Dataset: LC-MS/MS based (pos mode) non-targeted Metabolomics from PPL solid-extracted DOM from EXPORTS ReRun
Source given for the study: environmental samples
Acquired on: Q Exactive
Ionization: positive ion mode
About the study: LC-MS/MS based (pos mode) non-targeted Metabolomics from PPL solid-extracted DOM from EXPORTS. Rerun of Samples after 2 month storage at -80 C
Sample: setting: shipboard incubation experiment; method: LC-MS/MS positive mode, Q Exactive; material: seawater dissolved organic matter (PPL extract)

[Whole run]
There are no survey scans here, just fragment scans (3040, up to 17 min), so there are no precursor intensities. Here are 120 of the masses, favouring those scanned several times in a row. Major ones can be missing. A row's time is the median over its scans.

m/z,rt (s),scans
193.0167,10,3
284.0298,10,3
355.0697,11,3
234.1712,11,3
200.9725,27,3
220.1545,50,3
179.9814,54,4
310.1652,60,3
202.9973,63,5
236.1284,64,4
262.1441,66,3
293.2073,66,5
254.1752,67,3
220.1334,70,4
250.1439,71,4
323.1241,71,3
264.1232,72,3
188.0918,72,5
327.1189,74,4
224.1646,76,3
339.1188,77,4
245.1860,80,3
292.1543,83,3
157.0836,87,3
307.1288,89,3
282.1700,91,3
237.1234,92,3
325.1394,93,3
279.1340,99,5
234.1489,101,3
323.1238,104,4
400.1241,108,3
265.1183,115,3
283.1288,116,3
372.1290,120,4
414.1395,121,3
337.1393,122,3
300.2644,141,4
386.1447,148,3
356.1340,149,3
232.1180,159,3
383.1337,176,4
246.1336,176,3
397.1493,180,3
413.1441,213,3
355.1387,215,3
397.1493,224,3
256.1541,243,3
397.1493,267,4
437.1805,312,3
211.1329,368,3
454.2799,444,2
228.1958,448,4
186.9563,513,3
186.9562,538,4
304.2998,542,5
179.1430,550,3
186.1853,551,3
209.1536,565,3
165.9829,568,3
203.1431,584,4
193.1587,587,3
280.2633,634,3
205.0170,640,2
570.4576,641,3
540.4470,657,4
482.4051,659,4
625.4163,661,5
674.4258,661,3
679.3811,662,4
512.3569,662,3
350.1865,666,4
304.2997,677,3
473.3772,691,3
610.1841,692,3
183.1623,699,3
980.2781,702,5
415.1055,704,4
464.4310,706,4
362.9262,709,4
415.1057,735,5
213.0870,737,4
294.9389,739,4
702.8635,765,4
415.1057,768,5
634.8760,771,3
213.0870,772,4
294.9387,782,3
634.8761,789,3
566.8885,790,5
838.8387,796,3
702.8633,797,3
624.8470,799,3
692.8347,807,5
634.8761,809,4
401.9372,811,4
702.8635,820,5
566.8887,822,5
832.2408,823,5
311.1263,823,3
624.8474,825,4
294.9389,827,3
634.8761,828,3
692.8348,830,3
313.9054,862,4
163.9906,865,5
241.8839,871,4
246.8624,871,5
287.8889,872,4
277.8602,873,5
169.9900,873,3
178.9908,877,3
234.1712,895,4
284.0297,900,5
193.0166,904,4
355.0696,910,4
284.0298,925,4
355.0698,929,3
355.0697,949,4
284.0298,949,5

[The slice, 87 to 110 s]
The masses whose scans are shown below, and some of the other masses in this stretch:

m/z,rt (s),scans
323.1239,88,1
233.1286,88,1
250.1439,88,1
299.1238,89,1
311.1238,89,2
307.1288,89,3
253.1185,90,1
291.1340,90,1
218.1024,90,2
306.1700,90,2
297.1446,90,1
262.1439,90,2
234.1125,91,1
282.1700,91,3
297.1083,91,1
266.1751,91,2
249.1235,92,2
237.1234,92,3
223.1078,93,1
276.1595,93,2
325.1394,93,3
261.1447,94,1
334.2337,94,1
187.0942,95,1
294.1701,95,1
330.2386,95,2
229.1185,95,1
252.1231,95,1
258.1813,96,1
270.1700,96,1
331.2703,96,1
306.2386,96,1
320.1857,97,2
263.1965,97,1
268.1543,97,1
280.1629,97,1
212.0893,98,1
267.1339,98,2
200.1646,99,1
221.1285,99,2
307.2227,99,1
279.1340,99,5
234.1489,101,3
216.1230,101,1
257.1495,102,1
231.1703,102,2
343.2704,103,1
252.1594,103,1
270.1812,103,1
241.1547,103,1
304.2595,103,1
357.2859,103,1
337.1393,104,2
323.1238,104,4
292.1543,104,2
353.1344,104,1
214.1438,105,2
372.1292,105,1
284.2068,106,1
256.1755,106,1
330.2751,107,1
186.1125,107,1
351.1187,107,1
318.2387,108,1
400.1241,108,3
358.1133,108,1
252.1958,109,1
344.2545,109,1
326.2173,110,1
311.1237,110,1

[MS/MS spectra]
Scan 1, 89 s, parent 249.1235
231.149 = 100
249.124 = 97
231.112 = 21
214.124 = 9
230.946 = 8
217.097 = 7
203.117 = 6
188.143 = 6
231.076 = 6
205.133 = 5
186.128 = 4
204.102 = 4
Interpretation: Ion formula probably C13H17N2O3+.

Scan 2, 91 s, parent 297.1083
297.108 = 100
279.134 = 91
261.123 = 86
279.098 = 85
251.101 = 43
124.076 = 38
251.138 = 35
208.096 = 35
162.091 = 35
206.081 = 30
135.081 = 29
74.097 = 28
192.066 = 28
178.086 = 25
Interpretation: C13H17N2O6+; most likely C13H16N2O6 as [M+H]+. No structure assigned. Estimated probability 0.70.
Annotated peaks: 297.108 = precursor; 279.098 = C13H15N2O5+; 206.081 = C11H12NO3+; 192.066 = C10H10NO3+; 178.086 = C10H12NO2+; 162.091 = C10H12NO+; 135.081 = C9H11O+; 124.076 = C7H10NO+; 74.097 = C4H12N+

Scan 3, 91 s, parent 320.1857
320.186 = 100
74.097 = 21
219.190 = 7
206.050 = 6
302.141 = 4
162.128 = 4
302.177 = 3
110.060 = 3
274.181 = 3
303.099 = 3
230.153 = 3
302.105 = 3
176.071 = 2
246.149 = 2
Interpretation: Composition C18H26NO4+; not identified further. Estimated probability 0.96.
Annotated peaks: 320.186 = precursor; 302.177 = C18H24NO3+; 274.181 = C17H24NO2+; 246.149 = C15H20NO2+; 176.071 = C10H10NO2+; 162.128 = C11H16N+; 110.060 = C6H8NO+; 74.097 = C4H12N+

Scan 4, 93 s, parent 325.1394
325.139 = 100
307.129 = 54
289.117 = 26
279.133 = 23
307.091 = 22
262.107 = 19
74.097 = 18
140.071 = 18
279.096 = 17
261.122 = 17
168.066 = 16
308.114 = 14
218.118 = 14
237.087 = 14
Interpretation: Composition C15H21N2O6+; not identified further. A better scan would help confirm this. Estimated probability 0.95.
Annotated peaks: 325.139 = precursor; 308.114 = C15H18NO6+; 307.129 = C15H19N2O5+; 237.087 = C11H13N2O4+; 218.118 = C13H16NO2+; 168.066 = C8H10NO3+; 140.071 = C7H10NO2+; 74.097 = C4H12N+

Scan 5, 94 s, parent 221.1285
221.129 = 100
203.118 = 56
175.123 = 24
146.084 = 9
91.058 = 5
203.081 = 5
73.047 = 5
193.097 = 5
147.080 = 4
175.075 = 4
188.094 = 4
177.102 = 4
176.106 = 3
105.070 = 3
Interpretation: C12H17N2O2+; most likely C12H16N2O2 as [M+H]+. No structure assigned. Estimated probability 0.74.
Annotated peaks: 221.129 = precursor; 203.118 = C12H15N2O+; 193.097 = C10H13N2O2+; 177.102 = C10H13N2O+; 176.106 = C11H14NO+; 175.123 = C11H15N2+; 147.080 = C10H11O+; 146.084 = C9H10N2+•; 105.070 = C8H9+

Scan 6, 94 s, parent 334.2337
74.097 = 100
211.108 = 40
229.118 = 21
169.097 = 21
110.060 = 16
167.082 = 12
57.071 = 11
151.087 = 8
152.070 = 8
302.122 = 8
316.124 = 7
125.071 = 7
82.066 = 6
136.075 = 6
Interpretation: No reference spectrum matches. Formula candidates: C15H32N3O5+, score 0.22. Low-mass fragments fit 125.071 C6H9N2O+, 110.060 C6H8NO+, 82.066 C5H8N+, 74.097 C4H12N+.

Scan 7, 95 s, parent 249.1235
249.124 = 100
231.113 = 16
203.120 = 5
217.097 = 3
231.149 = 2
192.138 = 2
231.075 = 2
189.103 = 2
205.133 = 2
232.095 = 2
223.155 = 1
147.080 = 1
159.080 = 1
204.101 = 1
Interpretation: Composition C13H17N2O3+; not identified further. Estimated probability 1.00.
Annotated peaks: 249.124 = precursor; 231.113 = C13H15N2O2+; 217.097 = C12H13N2O2+; 205.133 = C12H17N2O+; 189.103 = C11H13N2O+; 147.080 = C10H11O+

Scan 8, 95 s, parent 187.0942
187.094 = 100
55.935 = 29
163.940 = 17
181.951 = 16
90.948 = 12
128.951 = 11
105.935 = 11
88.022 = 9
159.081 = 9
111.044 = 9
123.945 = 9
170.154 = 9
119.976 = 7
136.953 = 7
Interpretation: Composition C7H16NaO4+; not identified further. This ion alone may not settle the call.

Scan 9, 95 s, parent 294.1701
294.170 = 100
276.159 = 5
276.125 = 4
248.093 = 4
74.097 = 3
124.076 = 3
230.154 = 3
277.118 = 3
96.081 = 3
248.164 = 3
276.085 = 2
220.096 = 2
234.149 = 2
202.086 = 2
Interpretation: Composition C16H24NO4+; not identified further.

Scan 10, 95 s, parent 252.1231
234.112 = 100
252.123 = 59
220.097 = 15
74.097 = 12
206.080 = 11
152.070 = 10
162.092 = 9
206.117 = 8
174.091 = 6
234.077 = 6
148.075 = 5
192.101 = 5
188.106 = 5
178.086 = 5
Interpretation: C13H18NO4+; most likely C13H17NO4 as [M+H]+. No structure assigned. Estimated probability 0.89.
Annotated peaks: 252.123 = precursor; 234.112 = C13H16NO3+; 220.097 = C12H14NO3+; 206.117 = C12H16NO2+; 178.086 = C10H12NO2+; 174.091 = C11H12NO+; 162.092 = C10H12NO+; 152.070 = C8H10NO2+; 148.075 = C9H10NO+; 74.097 = C4H12N+

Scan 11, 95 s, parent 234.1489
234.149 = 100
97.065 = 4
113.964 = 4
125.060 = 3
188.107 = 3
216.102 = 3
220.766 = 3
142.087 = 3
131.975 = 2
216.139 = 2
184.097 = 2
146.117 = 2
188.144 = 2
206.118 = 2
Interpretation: Composition C14H20NO2+; not identified further. Estimated probability 0.96.
Annotated peaks: 234.149 = precursor; 216.139 = C14H18NO+; 206.118 = C12H16NO2+; 188.144 = C13H18N+; 188.107 = C12H14NO+; 146.117 = C7H16NO2+; 142.087 = C7H12NO2+; 125.060 = C7H9O2+; 97.065 = C6H9O+

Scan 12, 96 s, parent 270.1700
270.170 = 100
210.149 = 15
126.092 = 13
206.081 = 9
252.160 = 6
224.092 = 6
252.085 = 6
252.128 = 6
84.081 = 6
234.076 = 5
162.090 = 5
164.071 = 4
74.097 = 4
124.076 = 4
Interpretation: Ion formula probably C14H24NO4+. Estimated probability 0.68.
Annotated peaks: 270.170 = precursor; 252.160 = C14H22NO3+; 210.149 = C12H20NO2+; 126.092 = C7H12NO+; 124.076 = C7H10NO+; 84.081 = C5H10N+; 74.097 = C4H12N+

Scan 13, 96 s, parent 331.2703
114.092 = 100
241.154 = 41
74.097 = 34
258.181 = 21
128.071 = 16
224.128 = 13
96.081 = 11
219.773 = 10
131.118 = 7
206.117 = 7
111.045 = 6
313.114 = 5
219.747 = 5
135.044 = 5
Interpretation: Ion formula probably C16H35N4O3+. This ion alone may not settle the call. Estimated probability 0.72.
Annotated peaks: 135.044 = C8H7O2+; 131.118 = C6H15N2O+; 128.071 = C6H10NO2+; 114.092 = C6H12NO+; 111.045 = C6H7O2+; 96.081 = C6H10N+; 74.097 = C4H12N+

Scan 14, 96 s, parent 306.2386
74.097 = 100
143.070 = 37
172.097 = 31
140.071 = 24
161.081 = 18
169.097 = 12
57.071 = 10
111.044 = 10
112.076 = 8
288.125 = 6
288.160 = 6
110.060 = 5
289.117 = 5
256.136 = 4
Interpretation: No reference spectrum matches. Formula candidates: C14H32N3O4+, score 0.34. Low-mass fragments fit 112.076 C6H10NO+, 74.097 C4H12N+.

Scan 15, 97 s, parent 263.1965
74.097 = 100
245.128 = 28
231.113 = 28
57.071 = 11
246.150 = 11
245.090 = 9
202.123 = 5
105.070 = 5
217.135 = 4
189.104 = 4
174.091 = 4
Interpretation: Ion formula probably C12H27N2O4+. This ion alone may not settle the call. Estimated probability 0.85.
Annotated peaks: 105.070 = C8H9+; 74.097 = C4H12N+; 57.071 = C4H9+

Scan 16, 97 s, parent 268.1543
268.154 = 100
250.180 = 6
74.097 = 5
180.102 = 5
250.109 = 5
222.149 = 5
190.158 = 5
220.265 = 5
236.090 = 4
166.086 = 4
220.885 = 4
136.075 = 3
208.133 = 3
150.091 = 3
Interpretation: C14H22NO4+; most likely C14H21NO4 as [M+H]+. No structure assigned.

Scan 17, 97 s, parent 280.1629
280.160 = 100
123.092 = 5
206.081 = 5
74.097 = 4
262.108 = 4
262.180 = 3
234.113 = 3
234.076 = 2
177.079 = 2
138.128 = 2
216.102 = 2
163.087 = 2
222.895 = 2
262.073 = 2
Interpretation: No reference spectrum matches. No formula scored well. Low-mass fragments fit 138.128 C9H16N+, 123.092 C7H11N2+, 74.097 C4H12N+.

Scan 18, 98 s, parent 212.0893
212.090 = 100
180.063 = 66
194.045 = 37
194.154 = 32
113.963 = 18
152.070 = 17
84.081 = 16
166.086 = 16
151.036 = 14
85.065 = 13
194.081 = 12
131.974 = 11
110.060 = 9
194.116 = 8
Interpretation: Composition C8H15NNaO4+; not identified further. This ion alone may not settle the call.

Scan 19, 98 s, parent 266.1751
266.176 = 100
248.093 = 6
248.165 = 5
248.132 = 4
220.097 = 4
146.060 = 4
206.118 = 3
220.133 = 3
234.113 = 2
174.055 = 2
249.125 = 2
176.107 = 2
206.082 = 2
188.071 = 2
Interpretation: C15H24NO3+; most likely C15H23NO3 as [M+H]+. No structure assigned.

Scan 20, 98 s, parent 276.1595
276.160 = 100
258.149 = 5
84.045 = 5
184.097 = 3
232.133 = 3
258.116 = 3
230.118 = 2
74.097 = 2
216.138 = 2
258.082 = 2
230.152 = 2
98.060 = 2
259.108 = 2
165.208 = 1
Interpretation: Composition C16H22NO3+; not identified further. Estimated probability 0.94.
Annotated peaks: 276.160 = precursor; 258.149 = C16H20NO2+; 232.133 = C14H18NO2+; 230.118 = C14H16NO2+; 216.138 = C14H18NO+; 184.097 = C9H14NO3+; 98.060 = C5H8NO+; 84.045 = C4H6NO+; 74.097 = C4H12N+
Candidates for C16H21NO3 [M+H]+, with the chance of each: 0.20 Annotine, CC12CC34C5CCCN3CC=CC4(O)C1CC5OC2=O; 0.80 other

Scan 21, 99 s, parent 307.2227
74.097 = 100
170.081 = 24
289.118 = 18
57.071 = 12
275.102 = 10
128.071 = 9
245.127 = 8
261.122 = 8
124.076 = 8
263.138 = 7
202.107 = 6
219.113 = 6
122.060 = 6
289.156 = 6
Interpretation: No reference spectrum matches. No formula scored well. Low-mass fragments fit 74.097 C4H12N+.

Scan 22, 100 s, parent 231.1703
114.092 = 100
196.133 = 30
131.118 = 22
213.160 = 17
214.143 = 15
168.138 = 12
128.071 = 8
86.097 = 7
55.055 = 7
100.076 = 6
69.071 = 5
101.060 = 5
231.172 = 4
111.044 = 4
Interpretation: Composition C11H23N2O3+; not identified further. Estimated probability 1.00.
Annotated peaks: 231.172 = precursor; 214.143 = C11H20NO3+; 213.160 = C11H21N2O2+; 196.133 = C11H18NO2+; 168.138 = C10H18NO+; 131.118 = C6H15N2O+; 128.071 = C6H10NO2+; 114.092 = C6H12NO+; 111.044 = C6H7O2+; 101.060 = C5H9O2+; 100.076 = C5H10NO+; 86.097 = C5H12N+; 69.071 = C5H9+; 55.055 = C4H7+

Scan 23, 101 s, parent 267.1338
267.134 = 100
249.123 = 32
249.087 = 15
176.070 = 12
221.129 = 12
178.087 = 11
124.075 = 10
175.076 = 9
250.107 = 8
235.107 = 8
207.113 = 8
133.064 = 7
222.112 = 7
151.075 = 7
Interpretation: Composition C13H19N2O4+; not identified further. A better scan would help confirm this. Estimated probability 0.91.
Annotated peaks: 267.134 = precursor; 250.107 = C13H16NO4+; 221.129 = C12H17N2O2+; 207.113 = C11H15N2O2+; 178.087 = C10H12NO2+; 176.070 = C10H10NO2+; 175.076 = C11H11O2+; 151.075 = C9H11O2+; 133.064 = C9H9O+; 124.075 = C7H10NO+

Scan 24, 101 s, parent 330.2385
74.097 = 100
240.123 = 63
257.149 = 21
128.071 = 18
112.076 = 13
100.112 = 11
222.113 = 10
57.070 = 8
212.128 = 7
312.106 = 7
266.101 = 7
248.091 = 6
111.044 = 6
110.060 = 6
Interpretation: Composition C16H32N3O4+; not identified further. A better scan would help confirm this. Estimated probability 0.92.
Annotated peaks: 212.128 = C11H18NO3+; 128.071 = C6H10NO2+; 112.076 = C6H10NO+; 111.044 = C6H7O2+; 110.060 = C6H8NO+; 100.112 = C6H14N+; 74.097 = C4H12N+; 57.070 = C4H9+

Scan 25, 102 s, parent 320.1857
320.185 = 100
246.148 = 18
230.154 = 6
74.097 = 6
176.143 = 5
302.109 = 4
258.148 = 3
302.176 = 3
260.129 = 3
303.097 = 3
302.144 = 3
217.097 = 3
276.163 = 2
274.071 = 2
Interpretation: Composition C18H26NO4+; not identified further. A better scan would help confirm this.

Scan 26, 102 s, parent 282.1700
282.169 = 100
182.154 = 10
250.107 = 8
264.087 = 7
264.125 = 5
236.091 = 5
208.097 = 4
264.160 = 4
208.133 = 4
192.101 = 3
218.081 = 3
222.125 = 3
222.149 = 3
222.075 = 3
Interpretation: Composition C15H24NO4+; not identified further. Estimated probability 0.98.
Annotated peaks: 282.169 = precursor; 264.160 = C15H22NO3+; 222.149 = C13H20NO2+; 222.125 = C13H18O3+•; 208.133 = C12H18NO2+; 208.097 = C11H14NO3+; 192.101 = C11H14NO2+; 182.154 = C11H20NO+

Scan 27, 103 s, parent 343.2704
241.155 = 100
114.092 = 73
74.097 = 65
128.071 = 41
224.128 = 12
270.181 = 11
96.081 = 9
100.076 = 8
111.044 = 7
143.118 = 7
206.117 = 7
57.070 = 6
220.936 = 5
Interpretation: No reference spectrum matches. No formula scored well. Low-mass fragments fit 128.071 C6H10NO2+, 114.092 C6H12NO+, 111.044 C6H7O2+, 100.076 C5H10NO+, 96.081 C6H10N+, 74.097 C4H12N+, 57.070 C4H9+.

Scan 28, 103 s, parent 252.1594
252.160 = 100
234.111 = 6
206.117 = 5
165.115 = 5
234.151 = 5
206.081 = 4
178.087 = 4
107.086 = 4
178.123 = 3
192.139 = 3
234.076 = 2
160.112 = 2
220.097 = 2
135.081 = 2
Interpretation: Ion formula probably C14H22NO3+. Estimated probability 0.81.
Annotated peaks: 252.160 = precursor; 206.117 = C12H16NO2+; 192.139 = C12H18NO+; 178.123 = C11H16NO+; 178.087 = C10H12NO2+; 165.115 = C10H15NO+•; 160.112 = C11H14N+; 135.081 = C9H11O+; 107.086 = C8H11+

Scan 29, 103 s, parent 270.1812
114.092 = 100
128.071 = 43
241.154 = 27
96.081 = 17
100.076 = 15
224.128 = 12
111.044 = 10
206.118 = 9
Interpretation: Ion formula probably C13H24N3O3+. This ion alone may not settle the call. Estimated probability 0.84.
Annotated peaks: 241.154 = C12H21N2O3+; 224.128 = C12H18NO3+; 206.118 = C12H16NO2+; 128.071 = C6H10NO2+; 114.092 = C6H12NO+; 111.044 = C6H7O2+; 100.076 = C5H10NO+; 96.081 = C6H10N+

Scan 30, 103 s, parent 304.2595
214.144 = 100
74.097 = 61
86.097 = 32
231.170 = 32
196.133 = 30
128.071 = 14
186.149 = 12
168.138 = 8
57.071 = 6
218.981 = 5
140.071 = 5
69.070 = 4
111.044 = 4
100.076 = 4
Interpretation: Ion formula probably C15H34N3O3+. A better scan would help confirm this. Estimated probability 0.84.
Annotated peaks: 231.170 = C11H23N2O3+; 186.149 = C10H20NO2+; 140.071 = C7H10NO2+; 128.071 = C6H10NO2+; 111.044 = C6H7O2+; 100.076 = C5H10NO+; 86.097 = C5H12N+; 74.097 = C4H12N+; 69.070 = C5H9+; 57.071 = C4H9+

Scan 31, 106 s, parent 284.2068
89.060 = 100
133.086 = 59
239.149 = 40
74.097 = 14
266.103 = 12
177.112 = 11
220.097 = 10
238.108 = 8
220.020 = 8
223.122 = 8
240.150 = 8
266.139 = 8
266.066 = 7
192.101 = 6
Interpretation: C12H30NO6+; most likely C12H26O6 as [M+NH4]+. No structure assigned. Estimated probability 0.81.
Annotated peaks: 239.149 = C10H23O6+; 133.086 = C6H13O3+; 89.060 = C4H9O2+

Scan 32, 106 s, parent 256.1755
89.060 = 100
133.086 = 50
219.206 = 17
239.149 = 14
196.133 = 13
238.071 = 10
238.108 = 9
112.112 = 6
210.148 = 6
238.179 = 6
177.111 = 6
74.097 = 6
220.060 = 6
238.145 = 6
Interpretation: Tentatively pentaethylene glycol, OCCOCCOCCOCCOCCO (C10H22O6, [M+NH4]+). Estimated probability 0.56. Class: Organooxygen compounds.
Annotated peaks: 239.149 = C10H23O6+; 133.086 = C6H13O3+; 89.060 = C4H9O2+
Candidates for C10H22O6 [M+NH4]+, with the chance of each: 0.56 pentaethylene glycol, OCCOCCOCCOCCOCCO; 0.44 other

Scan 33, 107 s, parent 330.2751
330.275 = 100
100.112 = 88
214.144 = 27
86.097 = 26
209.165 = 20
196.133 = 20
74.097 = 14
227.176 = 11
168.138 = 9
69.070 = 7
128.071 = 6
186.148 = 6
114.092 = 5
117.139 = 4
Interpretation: C17H36N3O3+; most likely C17H35N3O3 as [M+H]+. No structure assigned. Estimated probability 0.86.
Annotated peaks: 330.275 = precursor; 227.176 = C12H23N2O2+; 214.144 = C11H20NO3+; 186.148 = C10H20NO2+; 168.138 = C10H18NO+; 128.071 = C6H10NO2+; 117.139 = C6H17N2+; 114.092 = C6H12NO+; 100.112 = C6H14N+; 86.097 = C5H12N+; 74.097 = C4H12N+; 69.070 = C5H9+

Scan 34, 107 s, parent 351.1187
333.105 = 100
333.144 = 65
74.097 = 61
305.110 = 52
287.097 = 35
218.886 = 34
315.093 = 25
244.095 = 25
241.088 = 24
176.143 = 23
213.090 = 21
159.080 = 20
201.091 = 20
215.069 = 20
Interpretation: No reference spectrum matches. No formula scored well.

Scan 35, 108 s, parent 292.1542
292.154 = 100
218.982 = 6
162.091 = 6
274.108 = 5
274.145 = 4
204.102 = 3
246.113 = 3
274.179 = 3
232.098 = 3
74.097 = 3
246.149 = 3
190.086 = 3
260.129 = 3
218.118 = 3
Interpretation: Composition C16H22NO4+; not identified further. Estimated probability 0.93.
Annotated peaks: 292.154 = precursor; 274.145 = C16H20NO3+; 260.129 = C15H18NO3+; 246.149 = C15H20NO2+; 246.113 = C14H16NO3+; 232.098 = C13H14NO3+; 218.118 = C13H16NO2+; 204.102 = C12H14NO2+; 190.086 = C11H12NO2+; 162.091 = C10H12NO+; 74.097 = C4H12N+

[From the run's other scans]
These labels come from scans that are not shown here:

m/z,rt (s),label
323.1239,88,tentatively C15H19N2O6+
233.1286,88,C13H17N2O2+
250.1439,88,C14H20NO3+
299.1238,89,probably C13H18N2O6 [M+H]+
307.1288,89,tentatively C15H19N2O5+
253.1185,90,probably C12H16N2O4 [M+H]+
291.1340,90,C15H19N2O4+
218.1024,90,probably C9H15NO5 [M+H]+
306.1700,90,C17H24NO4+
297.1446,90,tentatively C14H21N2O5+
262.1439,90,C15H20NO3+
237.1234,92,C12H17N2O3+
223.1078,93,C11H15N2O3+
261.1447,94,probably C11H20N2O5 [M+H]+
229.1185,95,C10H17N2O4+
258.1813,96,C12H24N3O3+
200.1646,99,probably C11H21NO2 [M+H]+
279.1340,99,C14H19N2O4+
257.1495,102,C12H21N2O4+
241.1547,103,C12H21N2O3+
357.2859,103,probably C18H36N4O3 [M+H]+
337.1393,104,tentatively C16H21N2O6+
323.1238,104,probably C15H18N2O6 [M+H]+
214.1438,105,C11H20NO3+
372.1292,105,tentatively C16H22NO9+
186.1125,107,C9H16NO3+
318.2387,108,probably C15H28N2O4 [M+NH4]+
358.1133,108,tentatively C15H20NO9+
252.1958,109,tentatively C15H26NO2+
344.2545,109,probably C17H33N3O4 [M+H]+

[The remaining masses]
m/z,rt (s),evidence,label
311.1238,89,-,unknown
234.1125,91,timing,probably [M+H-H2O]+ of the molecule that gives 252.1231 (C13H17NO4)
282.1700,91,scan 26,C15H24NO4+
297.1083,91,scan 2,probably C13H16N2O6 [M+H]+
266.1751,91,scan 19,probably C15H23NO3 [M+H]+
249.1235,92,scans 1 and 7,tentatively C13H17N2O3+
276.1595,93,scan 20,C16H22NO3+
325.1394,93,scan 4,probably C15H21N2O6+
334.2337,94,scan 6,unknown
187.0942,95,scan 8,probably C7H16NaO4+
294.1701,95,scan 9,probably C16H24NO4+
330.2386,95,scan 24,probably C16H32N3O4+
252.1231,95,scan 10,probably C13H17NO4 [M+H]+
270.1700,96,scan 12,tentatively C14H24NO4+
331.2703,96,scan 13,tentatively C16H35N4O3+
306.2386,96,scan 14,unknown
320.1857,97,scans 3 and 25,C18H26NO4+
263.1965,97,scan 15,tentatively C12H27N2O4+
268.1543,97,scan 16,probably C14H21NO4 [M+H]+
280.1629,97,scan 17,unknown
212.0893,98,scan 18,probably C8H15NNaO4+
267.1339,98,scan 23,probably C13H19N2O4+
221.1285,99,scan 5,probably C12H16N2O2 [M+H]+
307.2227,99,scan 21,unknown
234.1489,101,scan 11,C14H20NO2+
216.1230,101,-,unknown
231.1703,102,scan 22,C11H23N2O3+
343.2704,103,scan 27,unknown
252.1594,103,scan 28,tentatively C14H22NO3+
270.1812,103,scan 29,tentatively C13H24N3O3+
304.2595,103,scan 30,tentatively C15H34N3O3+
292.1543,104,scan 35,C16H22NO4+
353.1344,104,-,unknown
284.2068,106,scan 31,"probably C12H26O6 [M+NH4]+, in a PEG-type series, so probably a contaminant"
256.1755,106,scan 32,"tentatively pentaethylene glycol, C10H22O6 [M+NH4]+, usually a lab contaminant"
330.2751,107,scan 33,probably C17H35N3O3 [M+H]+
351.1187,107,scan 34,unknown
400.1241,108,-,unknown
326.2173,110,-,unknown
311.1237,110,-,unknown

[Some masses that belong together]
- At 95 s, 2 masses probably come from one molecule, C13H17NO4: 252.1231 [M+H]+ and 234.1125 [M+H-H2O]+.